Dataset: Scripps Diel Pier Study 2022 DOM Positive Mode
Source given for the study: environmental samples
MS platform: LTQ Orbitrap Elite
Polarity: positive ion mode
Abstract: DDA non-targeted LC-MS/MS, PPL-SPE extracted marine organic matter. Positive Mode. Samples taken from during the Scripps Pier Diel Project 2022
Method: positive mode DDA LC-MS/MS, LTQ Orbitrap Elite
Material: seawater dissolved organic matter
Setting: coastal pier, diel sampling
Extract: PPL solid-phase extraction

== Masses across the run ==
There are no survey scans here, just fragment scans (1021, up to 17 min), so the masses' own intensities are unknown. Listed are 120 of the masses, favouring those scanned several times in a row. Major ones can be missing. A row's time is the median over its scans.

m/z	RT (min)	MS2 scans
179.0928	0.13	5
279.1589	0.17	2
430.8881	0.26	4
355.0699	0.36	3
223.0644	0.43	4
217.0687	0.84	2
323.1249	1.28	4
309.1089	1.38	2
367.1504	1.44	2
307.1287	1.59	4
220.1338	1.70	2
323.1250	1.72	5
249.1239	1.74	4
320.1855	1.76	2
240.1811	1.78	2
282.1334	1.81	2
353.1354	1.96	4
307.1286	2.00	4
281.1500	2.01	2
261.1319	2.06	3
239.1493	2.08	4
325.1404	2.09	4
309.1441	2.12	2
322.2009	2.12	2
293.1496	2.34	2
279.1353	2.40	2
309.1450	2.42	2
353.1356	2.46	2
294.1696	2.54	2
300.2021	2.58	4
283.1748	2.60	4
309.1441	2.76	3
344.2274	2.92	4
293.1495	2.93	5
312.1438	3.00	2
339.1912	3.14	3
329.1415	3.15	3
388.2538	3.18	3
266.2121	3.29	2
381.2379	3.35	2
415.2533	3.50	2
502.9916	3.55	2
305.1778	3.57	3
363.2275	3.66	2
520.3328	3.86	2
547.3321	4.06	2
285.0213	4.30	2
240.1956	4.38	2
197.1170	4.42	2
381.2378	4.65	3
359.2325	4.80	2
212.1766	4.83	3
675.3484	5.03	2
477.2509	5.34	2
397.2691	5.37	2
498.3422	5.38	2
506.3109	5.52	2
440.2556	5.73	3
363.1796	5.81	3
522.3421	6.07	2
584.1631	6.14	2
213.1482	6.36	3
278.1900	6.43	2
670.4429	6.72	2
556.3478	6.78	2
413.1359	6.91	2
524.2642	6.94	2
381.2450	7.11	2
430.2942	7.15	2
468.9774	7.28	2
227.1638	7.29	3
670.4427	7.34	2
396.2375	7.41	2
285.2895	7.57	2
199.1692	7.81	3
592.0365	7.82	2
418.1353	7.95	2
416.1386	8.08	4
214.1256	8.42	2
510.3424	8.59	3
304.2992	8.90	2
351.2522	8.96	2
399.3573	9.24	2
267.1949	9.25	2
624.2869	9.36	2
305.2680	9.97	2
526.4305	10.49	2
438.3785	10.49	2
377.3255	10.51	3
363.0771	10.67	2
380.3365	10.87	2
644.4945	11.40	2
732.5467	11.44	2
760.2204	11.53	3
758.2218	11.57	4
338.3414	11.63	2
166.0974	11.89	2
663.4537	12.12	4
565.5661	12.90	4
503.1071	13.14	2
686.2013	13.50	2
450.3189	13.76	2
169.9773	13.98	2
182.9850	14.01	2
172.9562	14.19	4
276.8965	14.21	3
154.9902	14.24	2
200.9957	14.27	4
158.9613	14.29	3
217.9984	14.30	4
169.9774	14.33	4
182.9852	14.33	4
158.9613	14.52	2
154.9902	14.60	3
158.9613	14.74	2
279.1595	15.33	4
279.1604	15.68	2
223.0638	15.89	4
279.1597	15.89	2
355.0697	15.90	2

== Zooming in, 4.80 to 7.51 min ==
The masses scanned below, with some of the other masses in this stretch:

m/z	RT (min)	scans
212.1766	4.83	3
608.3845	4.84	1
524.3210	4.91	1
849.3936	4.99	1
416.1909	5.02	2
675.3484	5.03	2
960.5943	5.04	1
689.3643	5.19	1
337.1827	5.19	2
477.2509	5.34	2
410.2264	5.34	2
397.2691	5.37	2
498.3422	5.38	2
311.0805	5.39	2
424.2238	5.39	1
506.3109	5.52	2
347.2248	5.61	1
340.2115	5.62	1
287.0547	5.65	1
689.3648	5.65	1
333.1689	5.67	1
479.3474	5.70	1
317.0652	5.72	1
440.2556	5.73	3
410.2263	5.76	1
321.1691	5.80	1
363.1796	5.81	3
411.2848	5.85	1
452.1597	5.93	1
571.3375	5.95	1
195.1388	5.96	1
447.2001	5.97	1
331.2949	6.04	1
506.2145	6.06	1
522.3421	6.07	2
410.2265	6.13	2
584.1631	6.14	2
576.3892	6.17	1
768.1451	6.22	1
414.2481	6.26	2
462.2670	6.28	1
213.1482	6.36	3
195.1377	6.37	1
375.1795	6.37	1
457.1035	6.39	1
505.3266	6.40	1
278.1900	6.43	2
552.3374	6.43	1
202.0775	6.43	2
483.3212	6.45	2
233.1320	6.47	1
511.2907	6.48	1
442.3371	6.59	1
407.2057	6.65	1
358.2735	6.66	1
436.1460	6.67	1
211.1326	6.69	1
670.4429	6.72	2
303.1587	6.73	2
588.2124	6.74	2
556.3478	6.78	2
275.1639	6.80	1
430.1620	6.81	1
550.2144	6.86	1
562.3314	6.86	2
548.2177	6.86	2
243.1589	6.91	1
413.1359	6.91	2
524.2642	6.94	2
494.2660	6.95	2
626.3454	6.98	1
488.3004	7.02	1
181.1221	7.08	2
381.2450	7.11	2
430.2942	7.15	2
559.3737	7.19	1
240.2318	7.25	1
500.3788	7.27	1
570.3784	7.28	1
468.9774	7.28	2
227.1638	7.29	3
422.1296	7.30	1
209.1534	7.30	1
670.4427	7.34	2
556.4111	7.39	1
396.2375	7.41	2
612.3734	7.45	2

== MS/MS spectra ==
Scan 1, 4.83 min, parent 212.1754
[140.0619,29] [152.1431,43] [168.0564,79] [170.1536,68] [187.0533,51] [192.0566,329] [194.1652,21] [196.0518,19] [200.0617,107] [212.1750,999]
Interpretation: Best ion formula, uncertain: C11H22N3O+. The call may need more than this one scan.

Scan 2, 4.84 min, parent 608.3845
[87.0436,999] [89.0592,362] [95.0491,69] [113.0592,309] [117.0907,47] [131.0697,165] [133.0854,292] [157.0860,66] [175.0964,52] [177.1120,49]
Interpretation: Likely HO-PEG13-OH, OCCOCCOCCOCCOCCOCCOCCOCCOCCOCCOCCOCCOCCO (C26H54O14, [M+NH4]+). Confidence 0.78. Class: Organooxygen compounds.
Ranked candidates for C26H54O14 [M+NH4]+: 0.78 HO-PEG13-OH, OCCOCCOCCOCCOCCOCCOCCOCCOCCOCCOCCOCCOCCO; 0.22 other
Annotated peaks: 87.0436: C4H7O2+; 89.0592: C4H9O2+ (piece *CCOCCO); 95.0491: C6H7O+; 113.0592: C6H9O2+; 117.0907: C6H13O2+; 131.0697: C6H11O3+; 133.0854: C6H13O3+ (piece *CCOCCOCCO); 157.0860: C8H13O3+; 175.0964: C8H15O4+; 177.1120: C8H17O4+ (piece *CCOCCOCCOCCO)

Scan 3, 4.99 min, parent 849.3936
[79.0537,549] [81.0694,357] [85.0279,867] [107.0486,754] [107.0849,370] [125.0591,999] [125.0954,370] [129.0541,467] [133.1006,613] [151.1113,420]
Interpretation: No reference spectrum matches. No confident formula. Low-mass fragments fit 151.1113 C10H15O+, 133.1006 C10H13+, 129.0541 C6H9O3+, 125.0954 C8H13O+, 125.0591 C7H9O2+, 107.0849 C8H11+, 107.0486 C7H7O+, 85.0279 C4H5O2+, 81.0694 C6H9+, 79.0537 C6H7+.

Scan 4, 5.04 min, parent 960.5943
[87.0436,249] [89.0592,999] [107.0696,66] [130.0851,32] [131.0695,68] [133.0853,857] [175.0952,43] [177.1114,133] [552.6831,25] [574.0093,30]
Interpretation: Likely OCCOCCOCCOCCOCCOCCOCCOCCOCCOCCOCCOCCOCCOCCOCCOCCOCCOCCOCCOCCOCCO (C42H86O22, [M+NH4]+). Confidence 0.76. Class: Organooxygen compounds.
Ranked candidates for C42H86O22 [M+NH4]+: 0.76 OCCOCCOCCOCCOCCOCCOCCOCCOCCOCCOCCOCCOCCOCCOCCOCCOCCOCCOCCOCCOCCO; 0.24 other
Annotated peaks: 87.0436: C4H7O2+; 89.0592: C4H9O2+ (piece *CCOCCO); 107.0696: C4H11O3+ (piece *OCCOCCO); 131.0695: C6H11O3+; 133.0853: C6H13O3+ (piece *CCOCCOCCO); 175.0952: C8H15O4+; 177.1114: C8H17O4+ (piece *CCOCCOCCOCCO)

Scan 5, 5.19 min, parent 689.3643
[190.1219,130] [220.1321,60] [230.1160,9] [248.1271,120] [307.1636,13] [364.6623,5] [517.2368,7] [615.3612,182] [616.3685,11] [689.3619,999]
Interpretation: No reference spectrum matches. Formula candidates: C36H53N2O11+ 0.10. Precursor loses C2H2O3 to 615.3612.

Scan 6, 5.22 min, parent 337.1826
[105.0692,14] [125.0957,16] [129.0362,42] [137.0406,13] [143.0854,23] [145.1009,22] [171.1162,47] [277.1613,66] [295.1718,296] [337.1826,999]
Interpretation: Best ion formula, uncertain: C19H29O3S+. Confidence 0.82.
Annotated peaks: 105.0692: C8H9+; 125.0957: C8H13O+; 129.0362: C6H9OS+; 137.0406: C8H9S+; 143.0854: C11H11+; 145.1009: C11H13+; 171.1162: C13H15+; 277.1613: C17H25OS+ loss of C2H4O2; 295.1718: C17H27O2S+ loss of C2H2O; 337.1826: C19H29O3S+ precursor

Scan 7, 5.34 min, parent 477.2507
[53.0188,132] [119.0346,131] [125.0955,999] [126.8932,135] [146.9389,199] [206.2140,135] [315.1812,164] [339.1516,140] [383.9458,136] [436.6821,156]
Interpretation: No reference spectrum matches. No confident formula. Low-mass fragments fit 125.0955 C8H13O+, 119.0346 C5H3N4+.

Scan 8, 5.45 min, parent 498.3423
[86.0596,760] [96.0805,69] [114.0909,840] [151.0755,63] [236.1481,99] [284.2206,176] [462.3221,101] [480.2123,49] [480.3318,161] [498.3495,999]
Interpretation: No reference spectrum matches. No confident formula. Low-mass fragments fit 114.0909 C6H12NO+, 96.0805 C6H10N+, 86.0596 C4H8NO+.

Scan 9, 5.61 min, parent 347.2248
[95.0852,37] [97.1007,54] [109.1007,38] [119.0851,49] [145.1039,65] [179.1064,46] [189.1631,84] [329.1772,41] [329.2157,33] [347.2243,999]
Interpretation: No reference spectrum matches. Formula candidates: C18H35O4S+ 0.46. Low-mass fragments fit 119.0851 C9H11+, 109.1007 C8H13+, 97.1007 C7H13+, 95.0852 C7H11+.

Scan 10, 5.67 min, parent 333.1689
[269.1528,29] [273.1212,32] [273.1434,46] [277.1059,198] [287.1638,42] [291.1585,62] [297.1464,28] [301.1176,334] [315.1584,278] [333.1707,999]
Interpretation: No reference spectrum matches. No confident formula. Precursor loses H2O to 315.1584, C2H2O to 291.1585, C4H8 to 277.1059.

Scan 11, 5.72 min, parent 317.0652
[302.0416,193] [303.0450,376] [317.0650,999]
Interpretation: The ion is C16H13O7+.

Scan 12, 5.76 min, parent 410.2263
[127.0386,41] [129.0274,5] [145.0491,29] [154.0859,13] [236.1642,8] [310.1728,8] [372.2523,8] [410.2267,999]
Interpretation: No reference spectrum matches. No confident formula. Low-mass fragments fit 154.0859 C8H12NO2+, 145.0491 C6H9O4+, 127.0386 C6H7O3+.

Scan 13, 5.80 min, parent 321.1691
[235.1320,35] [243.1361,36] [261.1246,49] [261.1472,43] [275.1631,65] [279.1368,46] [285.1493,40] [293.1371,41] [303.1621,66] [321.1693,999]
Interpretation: The ion is C18H25O5+.

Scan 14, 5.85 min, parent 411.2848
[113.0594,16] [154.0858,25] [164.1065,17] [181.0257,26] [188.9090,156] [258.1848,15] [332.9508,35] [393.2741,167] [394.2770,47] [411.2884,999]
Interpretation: Best ion formula, uncertain: C22H39N2O5+.

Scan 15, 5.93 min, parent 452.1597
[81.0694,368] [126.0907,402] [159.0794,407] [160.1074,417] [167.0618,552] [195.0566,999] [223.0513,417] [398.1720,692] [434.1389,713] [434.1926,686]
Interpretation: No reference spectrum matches. No confident formula. Low-mass fragments fit 160.1074 C6H14N3O2+, 126.0907 C7H12NO+, 81.0694 C6H9+.

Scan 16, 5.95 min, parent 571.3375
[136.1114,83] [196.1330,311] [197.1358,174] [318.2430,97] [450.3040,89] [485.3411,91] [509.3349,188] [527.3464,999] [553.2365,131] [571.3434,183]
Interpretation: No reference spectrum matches. No confident formula. Precursor loses CO2 to 527.3464. Low-mass fragments fit 136.1114 C9H14N+.

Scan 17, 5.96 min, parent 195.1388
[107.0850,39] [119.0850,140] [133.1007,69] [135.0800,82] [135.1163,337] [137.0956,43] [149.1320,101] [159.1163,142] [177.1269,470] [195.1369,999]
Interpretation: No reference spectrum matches. No confident formula. Precursor loses H2O to 177.1269, 2 H2O to 159.1163, CH2O2 to 149.1320, C2H4O2 to 135.1163. Low-mass fragments fit 149.1320 C11H17+, 137.0956 C9H13O+, 135.1163 C10H15+, 135.0800 C9H11O+, 133.1007 C10H13+, 119.0850 C9H11+, 107.0850 C8H11+.

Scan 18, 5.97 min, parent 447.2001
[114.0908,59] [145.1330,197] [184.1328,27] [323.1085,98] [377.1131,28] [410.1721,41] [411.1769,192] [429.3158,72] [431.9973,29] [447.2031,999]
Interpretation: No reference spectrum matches. No confident formula. Precursor loses 2 H2O to 411.1769. Low-mass fragments fit 145.1330 C7H17N2O+, 114.0908 C6H12NO+.

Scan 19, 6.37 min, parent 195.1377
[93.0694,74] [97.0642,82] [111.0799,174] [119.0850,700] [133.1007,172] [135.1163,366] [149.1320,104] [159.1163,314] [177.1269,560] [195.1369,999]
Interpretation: The ion is C12H19O2+. Confidence 1.00.
Annotated peaks: 93.0694: C7H9+; 97.0642: C6H9O+ loss of C6H10O; 111.0799: C7H11O+ loss of C5H8O; 119.0850: C9H11+ loss of C3H8O2; 133.1007: C10H13+ loss of C2H6O2; 135.1163: C10H15+ loss of C2H4O2; 149.1320: C11H17+ loss of CH2O2; 159.1163: C12H15+ loss of 2 H2O; 177.1269: C12H17O+ loss of H2O; 195.1369: C12H19O2+ precursor

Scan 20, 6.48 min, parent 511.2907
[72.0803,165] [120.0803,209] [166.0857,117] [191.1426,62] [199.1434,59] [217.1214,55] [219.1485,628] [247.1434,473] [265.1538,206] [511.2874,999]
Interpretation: [M+H]+ of C28H38N4O5; a weak lead is Bilaid A, CC(C)C(NC(=O)C(N)Cc1ccccc1)C(=O)NC(C(=O)NC(Cc1ccccc1)C(=O)O)C(C)C or something close to it. Confidence 0.69.
Annotated peaks: 72.0803: C4H10N+; 120.0803: C8H10N+; 166.0857: C9H12NO2+; 191.1426: C13H19O+; 199.1434: C10H19N2O2+; 217.1214: C14H17O2+; 219.1485: C13H19N2O+; 247.1434: C14H19N2O2+; 265.1538: C14H21N2O3+; 511.2874: C28H39N4O5+ precursor

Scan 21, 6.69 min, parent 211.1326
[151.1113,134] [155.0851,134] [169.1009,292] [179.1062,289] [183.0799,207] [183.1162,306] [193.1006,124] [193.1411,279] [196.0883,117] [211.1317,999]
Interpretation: Best ion formula, uncertain: C12H19O3+. The call may need more than this one scan.

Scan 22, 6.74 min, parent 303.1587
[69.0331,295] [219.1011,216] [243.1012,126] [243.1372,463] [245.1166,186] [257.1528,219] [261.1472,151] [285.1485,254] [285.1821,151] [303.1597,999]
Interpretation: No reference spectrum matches. No confident formula. Precursor loses H2O to 285.1485, C2H2O to 261.1472, CH2O2 to 257.1528, C2H4O2 to 243.1372. Low-mass fragments fit 69.0331 C4H5O+.

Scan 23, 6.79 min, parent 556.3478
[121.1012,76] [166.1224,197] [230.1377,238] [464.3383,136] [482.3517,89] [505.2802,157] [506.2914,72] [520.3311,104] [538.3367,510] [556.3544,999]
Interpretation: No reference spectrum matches. No confident formula. Precursor loses H2O to 538.3367. Low-mass fragments fit 166.1224 C10H16NO+, 121.1012 C9H13+.

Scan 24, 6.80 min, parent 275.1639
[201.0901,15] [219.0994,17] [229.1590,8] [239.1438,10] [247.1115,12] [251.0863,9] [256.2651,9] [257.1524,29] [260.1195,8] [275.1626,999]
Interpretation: C17H23O3+; most likely C17H22O3 as [M+H]+. No structure assigned.

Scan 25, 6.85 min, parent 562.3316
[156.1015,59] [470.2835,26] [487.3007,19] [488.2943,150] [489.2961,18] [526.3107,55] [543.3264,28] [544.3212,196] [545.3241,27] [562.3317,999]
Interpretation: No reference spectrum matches. Formula candidates: C26H48N3O10+ 0.22. Low-mass fragments fit 156.1015 C8H14NO2+.

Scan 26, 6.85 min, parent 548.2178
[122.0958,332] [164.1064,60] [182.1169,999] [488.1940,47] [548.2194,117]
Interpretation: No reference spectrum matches. Formula candidates: C20H38NO16+ 0.85. Assuming C20H38NO16+: assigned ions: 488.1940 C18H34NO14+, 182.1169 C10H16NO2+, 164.1064 C10H14NO+, 122.0958 C8H12N+.

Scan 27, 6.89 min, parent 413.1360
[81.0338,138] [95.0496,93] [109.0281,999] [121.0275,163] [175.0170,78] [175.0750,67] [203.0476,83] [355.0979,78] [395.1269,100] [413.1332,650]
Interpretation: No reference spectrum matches. No confident formula. Low-mass fragments fit 121.0275 C7H5O2+, 109.0281 C6H5O2+.

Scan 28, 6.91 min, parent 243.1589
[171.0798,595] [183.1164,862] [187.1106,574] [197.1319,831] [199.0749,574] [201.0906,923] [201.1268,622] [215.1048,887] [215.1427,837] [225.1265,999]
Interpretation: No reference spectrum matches. No confident formula.

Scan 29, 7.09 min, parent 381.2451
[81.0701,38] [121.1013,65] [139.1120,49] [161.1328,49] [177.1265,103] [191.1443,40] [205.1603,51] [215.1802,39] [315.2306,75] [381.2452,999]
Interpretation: Best ion formula, uncertain: C22H37O3S+. Confidence 0.59.
Ranked candidates for C22H36O3S [M+H]+: 0.20 CC(=O)CCC1(C)C(=O)CCC1C(CCC=C(C)C)C(=O)SC(C)(C)C; 0.04 CC12CCCCC1=CCC1C2CCC2(C)C(CCCS(=O)(=O)O)CCC12; 0.03 CC12CCCC=C1CCC1C2CCC2(C)C(CCCS(=O)(=O)O)CCC12; 0.73 other
Annotated peaks: 81.0701: C6H9+; 121.1013: C9H13+; 139.1120: C9H15O+; 161.1328: C12H17+; 177.1265: C12H17O+; 205.1603: C11H25OS+; 315.2306: C21H31O2+; 381.2452: C22H37O3S+ precursor

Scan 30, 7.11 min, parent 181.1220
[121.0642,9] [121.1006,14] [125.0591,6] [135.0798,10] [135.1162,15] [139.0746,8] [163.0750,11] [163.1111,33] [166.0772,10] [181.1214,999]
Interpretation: C11H17O2+; most likely C11H16O2 as [M+H]+. No structure assigned. Confidence 0.73.
Ranked candidates for C11H16O2 [M+H]+: 0.28 Dihydroactinidiolide, CC1(C)CCCC2(C)OC(=O)C=C12; 0.72 other
Annotated peaks: 121.0642: C8H9O+ loss of C3H8O; 121.1006: C9H13+ loss of C2H4O2; 125.0591: C7H9O2+ loss of C4H8; 135.0798: C9H11O+ loss of C2H6O; 135.1162: C10H15+ loss of CH2O2; 139.0746: C8H11O2+ loss of C3H6; 163.1111: C11H15O+ loss of H2O; 181.1214: C11H17O2+ precursor

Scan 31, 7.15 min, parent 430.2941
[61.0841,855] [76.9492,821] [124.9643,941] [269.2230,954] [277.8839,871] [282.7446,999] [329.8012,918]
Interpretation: The ion is C26H40NO4+. This scan alone may not settle the call.

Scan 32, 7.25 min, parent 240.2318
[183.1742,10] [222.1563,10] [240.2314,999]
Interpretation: Best ion formula, uncertain: C15H30NO+. Another ion of the same compound would help confirm this. Confidence 0.75.
Annotated peaks: 183.1742: C12H23O+ loss of C3H7N; 240.2314: C15H30NO+ precursor

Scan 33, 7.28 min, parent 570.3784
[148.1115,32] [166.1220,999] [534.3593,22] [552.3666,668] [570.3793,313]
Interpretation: The ion is best explained as C34H52NO6+.
Annotated peaks: 166.1220: C10H16NO+; 552.3666: C34H50NO5+ loss of H2O; 570.3793: C34H52NO6+ precursor

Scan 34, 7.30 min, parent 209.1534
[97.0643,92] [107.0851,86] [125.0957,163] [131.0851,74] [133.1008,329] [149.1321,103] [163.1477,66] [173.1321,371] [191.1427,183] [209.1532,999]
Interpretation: The ion is C13H21O2+. Confidence 1.00.
Annotated peaks: 97.0643: C6H9O+; 107.0851: C8H11+; 125.0957: C8H13O+ loss of C5H8O; 131.0851: C10H11+; 133.1008: C10H13+ loss of C3H8O2; 149.1321: C11H17+ loss of C2H4O2; 163.1477: C12H19+ loss of CH2O2; 173.1321: C13H17+ loss of 2 H2O; 191.1427: C13H19O+ loss of H2O; 209.1532: C13H21O2+ precursor

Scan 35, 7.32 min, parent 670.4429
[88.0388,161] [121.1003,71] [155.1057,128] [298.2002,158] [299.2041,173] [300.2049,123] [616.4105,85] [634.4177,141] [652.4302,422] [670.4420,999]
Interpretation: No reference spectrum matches. No confident formula. Precursor loses H2O to 652.4302, 3 H2O to 616.4105. Low-mass fragments fit 155.1057 C9H15O2+, 121.1003 C9H13+, 88.0388 C3H6NO2+.

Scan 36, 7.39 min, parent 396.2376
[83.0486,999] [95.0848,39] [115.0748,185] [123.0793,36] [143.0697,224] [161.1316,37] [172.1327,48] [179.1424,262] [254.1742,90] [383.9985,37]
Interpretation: Best ion formula, uncertain: C21H34NO6+. Confidence 0.53.
Annotated peaks: 83.0486: C5H7O+; 115.0748: C6H11O2+; 143.0697: C7H11O3+; 172.1327: C9H18NO2+; 179.1424: C12H19O+; 254.1742: C14H24NO3+

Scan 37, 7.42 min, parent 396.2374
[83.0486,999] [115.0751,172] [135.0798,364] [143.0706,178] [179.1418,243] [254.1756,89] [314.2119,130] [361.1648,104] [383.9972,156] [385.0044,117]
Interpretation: The ion is C21H34NO6+. Confidence 0.94.
Annotated peaks: 83.0486: C5H7O+; 115.0751: C6H11O2+; 135.0798: C9H11O+; 143.0706: C7H11O3+; 179.1418: C12H19O+

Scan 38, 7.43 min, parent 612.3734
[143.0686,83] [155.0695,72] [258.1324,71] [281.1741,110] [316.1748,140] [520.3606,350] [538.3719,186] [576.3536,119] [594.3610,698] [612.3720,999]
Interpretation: Best ion formula, uncertain: C32H54NO10+. This scan alone may not settle the call. Confidence 0.85.
Annotated peaks: 155.0695: C8H11O3+; 258.1324: C12H20NO5+; 281.1741: C16H25O4+; 316.1748: C15H26NO6+; 520.3606: C30H50NO6+ loss of C2H4O4; 538.3719: C30H52NO7+ loss of C2H2O3; 594.3610: C32H52NO9+ loss of H2O; 612.3720: C32H54NO10+ precursor

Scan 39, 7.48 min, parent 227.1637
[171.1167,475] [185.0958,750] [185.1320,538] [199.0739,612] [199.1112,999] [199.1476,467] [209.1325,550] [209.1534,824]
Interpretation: The ion is C13H23O3+. This scan alone may not settle the call.

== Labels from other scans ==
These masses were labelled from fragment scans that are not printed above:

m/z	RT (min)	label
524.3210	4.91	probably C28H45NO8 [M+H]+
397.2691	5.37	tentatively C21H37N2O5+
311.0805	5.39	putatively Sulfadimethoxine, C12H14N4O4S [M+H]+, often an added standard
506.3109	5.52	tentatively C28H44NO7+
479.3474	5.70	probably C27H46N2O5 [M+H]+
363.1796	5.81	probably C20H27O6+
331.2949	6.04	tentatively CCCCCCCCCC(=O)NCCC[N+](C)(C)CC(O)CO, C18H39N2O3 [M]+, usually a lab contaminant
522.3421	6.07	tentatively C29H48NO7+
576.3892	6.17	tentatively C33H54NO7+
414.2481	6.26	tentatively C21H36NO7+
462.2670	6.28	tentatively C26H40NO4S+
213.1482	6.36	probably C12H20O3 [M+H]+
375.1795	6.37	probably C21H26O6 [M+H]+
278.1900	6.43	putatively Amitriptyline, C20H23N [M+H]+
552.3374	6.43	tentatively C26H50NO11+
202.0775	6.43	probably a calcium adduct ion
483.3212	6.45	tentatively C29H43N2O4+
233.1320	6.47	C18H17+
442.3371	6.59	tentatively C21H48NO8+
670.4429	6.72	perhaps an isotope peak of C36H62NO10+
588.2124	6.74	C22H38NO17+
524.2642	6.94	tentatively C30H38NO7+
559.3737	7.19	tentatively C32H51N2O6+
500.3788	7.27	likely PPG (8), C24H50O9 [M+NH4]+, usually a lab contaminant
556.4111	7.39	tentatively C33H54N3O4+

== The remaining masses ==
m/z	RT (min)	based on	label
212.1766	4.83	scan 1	tentatively C11H22N3O+
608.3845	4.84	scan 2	likely HO-PEG13-OH, C26H54O14 [M+NH4]+, usually a lab contaminant
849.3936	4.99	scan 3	no label
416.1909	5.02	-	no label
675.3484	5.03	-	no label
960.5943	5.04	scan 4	likely OCCOCCOCCOCCOCCOCCOCCOCCOCCOCCOCCOCCOCCOCCOCCOCCOCCOCCOCCOCCOCCO, C42H86O22 [M+NH4]+, usually a lab contaminant
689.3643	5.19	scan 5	no label
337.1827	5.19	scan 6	tentatively C19H29O3S+
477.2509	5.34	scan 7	no label
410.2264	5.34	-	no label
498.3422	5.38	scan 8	no label
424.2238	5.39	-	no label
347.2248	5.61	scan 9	no label
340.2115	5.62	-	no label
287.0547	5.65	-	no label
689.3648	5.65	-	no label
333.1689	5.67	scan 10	no label
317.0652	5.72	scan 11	probably C16H13O7+
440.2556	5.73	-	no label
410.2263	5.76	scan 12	no label
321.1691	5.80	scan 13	probably C18H25O5+
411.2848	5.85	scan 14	tentatively C22H39N2O5+
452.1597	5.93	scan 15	no label
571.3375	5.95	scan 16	no label
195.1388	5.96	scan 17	no label
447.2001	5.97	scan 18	no label
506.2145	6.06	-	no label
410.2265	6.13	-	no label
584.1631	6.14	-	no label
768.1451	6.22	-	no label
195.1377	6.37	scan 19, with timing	probably [M+H-H2O]+ of the molecule that gives 213.1482 (C12H20O3)
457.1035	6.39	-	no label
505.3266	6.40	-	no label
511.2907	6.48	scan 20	tentatively Bilaid A or an isomer, C28H38N4O5 [M+H]+
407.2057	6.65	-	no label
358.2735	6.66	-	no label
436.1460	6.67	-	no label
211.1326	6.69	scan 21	tentatively C12H19O3+
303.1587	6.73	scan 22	no label
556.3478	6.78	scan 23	no label
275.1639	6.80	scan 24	probably C17H22O3 [M+H]+
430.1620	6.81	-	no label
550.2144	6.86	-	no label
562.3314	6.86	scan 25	no label
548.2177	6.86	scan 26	no label
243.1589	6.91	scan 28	no label
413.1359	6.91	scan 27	no label
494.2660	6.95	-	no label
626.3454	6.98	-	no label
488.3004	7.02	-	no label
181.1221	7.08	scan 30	probably C11H16O2 [M+H]+
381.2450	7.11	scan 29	tentatively C22H37O3S+
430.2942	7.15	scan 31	probably C26H40NO4+
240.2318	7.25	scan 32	tentatively C15H30NO+
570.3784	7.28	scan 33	C34H52NO6+
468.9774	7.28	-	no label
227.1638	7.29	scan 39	probably C13H23O3+
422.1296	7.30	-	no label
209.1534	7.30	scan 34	C13H21O2+
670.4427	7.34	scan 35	no label
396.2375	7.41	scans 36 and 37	tentatively C21H34NO6+
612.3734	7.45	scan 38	tentatively C32H54NO10+

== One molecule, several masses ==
- At 6.36 min, 2 masses probably come from one molecule, C12H20O3: 213.1482 [M+H]+ and 195.1377 [M+H-H2O]+.